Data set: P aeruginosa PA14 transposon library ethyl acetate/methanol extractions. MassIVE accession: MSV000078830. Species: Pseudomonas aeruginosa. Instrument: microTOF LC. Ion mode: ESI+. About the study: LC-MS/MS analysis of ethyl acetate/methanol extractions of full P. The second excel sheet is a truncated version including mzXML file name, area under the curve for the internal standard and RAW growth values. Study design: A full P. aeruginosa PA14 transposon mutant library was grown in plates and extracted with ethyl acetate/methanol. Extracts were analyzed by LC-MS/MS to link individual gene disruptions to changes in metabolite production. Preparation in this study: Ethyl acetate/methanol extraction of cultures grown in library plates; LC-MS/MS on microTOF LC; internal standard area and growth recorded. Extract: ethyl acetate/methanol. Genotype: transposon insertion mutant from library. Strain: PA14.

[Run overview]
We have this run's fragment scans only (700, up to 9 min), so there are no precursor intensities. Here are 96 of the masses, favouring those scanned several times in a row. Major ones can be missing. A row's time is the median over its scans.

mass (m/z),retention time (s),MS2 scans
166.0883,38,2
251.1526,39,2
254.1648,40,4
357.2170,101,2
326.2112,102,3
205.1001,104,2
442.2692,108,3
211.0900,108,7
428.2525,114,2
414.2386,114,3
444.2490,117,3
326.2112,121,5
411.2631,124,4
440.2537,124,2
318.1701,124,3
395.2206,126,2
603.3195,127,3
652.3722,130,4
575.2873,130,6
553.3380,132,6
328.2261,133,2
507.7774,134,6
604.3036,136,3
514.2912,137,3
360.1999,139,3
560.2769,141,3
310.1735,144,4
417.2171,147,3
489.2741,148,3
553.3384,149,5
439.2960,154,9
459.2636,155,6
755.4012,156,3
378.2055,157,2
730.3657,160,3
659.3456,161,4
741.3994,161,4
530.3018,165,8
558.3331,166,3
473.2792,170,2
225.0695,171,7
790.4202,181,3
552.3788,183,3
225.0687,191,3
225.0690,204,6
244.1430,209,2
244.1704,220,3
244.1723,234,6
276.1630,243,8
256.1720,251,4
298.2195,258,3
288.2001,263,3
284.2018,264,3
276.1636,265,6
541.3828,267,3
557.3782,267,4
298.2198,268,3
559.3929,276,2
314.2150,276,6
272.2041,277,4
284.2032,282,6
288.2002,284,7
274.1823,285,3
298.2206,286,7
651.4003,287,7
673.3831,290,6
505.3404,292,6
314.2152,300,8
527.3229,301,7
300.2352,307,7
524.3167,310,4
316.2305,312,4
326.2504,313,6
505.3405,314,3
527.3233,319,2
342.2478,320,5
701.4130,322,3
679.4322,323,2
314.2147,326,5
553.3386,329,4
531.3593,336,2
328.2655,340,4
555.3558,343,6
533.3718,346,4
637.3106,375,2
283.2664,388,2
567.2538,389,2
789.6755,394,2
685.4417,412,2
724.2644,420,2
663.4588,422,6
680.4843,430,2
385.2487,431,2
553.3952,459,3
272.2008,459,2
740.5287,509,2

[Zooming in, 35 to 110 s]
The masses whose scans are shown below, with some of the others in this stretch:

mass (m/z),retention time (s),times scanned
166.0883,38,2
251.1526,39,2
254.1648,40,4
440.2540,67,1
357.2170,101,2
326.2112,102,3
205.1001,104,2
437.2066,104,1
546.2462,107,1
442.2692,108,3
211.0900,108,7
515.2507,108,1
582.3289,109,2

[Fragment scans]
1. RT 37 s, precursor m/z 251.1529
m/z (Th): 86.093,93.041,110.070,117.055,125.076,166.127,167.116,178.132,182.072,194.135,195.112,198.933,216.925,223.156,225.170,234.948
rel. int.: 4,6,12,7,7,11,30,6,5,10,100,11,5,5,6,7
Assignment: Likely formula C12H18N4O2 ([M+H]+, ion C12H19N4O2+). (p = 0.73). Likely class: Carboxylic acids and derivatives. This scan alone may not settle the call.
Chance of each structure for C12H18N4O2 [M+H]+:
  Cyclo(histidyl-leucyl), CC(C)CC1NC(=O)C(Cc2cnc[nH]2)NC1=O 30%
  other 70%

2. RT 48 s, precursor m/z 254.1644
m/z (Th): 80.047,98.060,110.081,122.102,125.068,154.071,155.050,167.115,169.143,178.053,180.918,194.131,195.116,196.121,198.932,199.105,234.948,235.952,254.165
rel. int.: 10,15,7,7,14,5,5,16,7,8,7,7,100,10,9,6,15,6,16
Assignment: Ion formula probably C11H20N5O2+. This scan alone may not settle the call. Much of the strong signal is not assigned to this ion.

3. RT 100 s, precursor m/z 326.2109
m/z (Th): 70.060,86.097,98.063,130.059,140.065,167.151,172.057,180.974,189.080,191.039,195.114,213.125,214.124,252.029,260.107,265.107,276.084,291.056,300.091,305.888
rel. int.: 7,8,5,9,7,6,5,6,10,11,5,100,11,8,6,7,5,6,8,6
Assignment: Likely formula C16H27N3O4 ([M+H]+, ion C16H28N3O4+). This scan alone may not settle the call. (p = 0.78).
Chance of each structure for C16H27N3O4 [M+H]+:
  Ile-Pro-Pro, CCC(C)C(N)C(=O)N1CCCC1C(=O)N1CCCC1C(=O)O 25%
  Leu-Pro-Pro, CC(C)CC(N)C(=O)N1CCCC1C(=O)N1CCCC1C(=O)O 24%
  Pro-Ile-Pro, CCC(C)C(NC(=O)C1CCCN1)C(=O)N1CCCC1C(=O)O 4%
  other 47%

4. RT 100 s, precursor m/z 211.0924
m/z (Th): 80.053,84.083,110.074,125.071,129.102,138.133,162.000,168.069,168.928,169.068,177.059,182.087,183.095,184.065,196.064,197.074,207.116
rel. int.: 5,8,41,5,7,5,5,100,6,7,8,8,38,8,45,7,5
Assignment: Ion formula probably C10H15N2OS+. This ion alone may not settle the call. (p = 0.56)

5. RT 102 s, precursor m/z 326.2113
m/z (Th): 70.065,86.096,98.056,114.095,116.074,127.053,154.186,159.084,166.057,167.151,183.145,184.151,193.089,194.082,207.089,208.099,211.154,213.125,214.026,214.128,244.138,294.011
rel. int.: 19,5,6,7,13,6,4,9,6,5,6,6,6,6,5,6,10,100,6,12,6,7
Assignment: Likely formula C16H27N3O4 ([M+H]+, ion C16H28N3O4+). This scan alone may not settle the call. (p = 0.72).
Chance of each structure for C16H27N3O4 [M+H]+:
  Ile-Pro-Pro, CCC(C)C(N)C(=O)N1CCCC1C(=O)N1CCCC1C(=O)O 22%
  Leu-Pro-Pro, CC(C)CC(N)C(=O)N1CCCC1C(=O)N1CCCC1C(=O)O 21%
  Pro-Ile-Pro, CCC(C)C(NC(=O)C1CCCN1)C(=O)N1CCCC1C(=O)O 3%
  other 54%

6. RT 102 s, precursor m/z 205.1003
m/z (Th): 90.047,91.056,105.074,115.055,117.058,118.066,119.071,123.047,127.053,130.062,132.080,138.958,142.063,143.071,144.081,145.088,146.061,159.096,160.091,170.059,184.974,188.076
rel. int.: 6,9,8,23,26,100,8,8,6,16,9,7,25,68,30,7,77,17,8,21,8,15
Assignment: [M+H]+ of C11H12N2O2, probably Tryptophan, NC(Cc1c[nH]c2ccccc12)C(=O)O. (p = 0.70). Likely class: Indoles and derivatives.
Chance of each structure for C11H12N2O2 [M+H]+:
  Tryptophan, NC(Cc1c[nH]c2ccccc12)C(=O)O 70%
  other 30%

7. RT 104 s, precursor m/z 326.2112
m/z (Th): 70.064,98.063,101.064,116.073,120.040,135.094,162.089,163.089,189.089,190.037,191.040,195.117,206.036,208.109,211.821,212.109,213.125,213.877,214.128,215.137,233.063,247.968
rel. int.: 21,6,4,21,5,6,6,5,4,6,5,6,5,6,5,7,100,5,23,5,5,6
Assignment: Likely formula C16H27N3O4 ([M+H]+, ion C16H28N3O4+). This scan alone may not settle the call. (p = 0.70).
Chance of each structure for C16H27N3O4 [M+H]+:
  Ile-Pro-Pro, CCC(C)C(N)C(=O)N1CCCC1C(=O)N1CCCC1C(=O)O 22%
  Leu-Pro-Pro, CC(C)CC(N)C(=O)N1CCCC1C(=O)N1CCCC1C(=O)O 21%
  Pro-Ile-Pro, CCC(C)C(NC(=O)C1CCCN1)C(=O)N1CCCC1C(=O)O 3%
  other 54%

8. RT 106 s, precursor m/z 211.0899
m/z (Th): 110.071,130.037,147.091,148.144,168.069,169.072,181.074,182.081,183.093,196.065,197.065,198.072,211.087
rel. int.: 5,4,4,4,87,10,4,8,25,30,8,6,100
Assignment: Precursor loses CO to 183.093. [M+H]+ of C13H10N2O, probably Pyocyanin, C[n+]1c2ccccc2nc2c([O-])cccc21. (p = 0.88). Likely class: Diazanaphthalenes.
Chance of each structure for C13H10N2O [M+H]+:
  Pyocyanin, C[n+]1c2ccccc2nc2c([O-])cccc21 88%
  other 12%

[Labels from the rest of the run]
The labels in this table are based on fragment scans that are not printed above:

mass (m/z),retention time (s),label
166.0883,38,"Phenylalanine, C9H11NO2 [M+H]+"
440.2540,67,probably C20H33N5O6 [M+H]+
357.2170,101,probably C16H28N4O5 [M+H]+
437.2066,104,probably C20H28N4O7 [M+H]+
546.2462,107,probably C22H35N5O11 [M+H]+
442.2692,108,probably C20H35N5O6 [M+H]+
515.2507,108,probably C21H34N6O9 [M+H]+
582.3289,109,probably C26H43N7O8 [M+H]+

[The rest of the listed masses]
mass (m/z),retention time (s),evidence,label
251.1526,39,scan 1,probably C12H18N4O2 [M+H]+
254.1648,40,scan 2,tentatively C11H20N5O2+ (the spectrum may be mixed)
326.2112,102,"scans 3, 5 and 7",probably C16H27N3O4 [M+H]+
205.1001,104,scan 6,"likely Tryptophan, C11H12N2O2 [M+H]+"
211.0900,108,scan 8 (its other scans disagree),"likely Pyocyanin, C13H10N2O [M+H]+"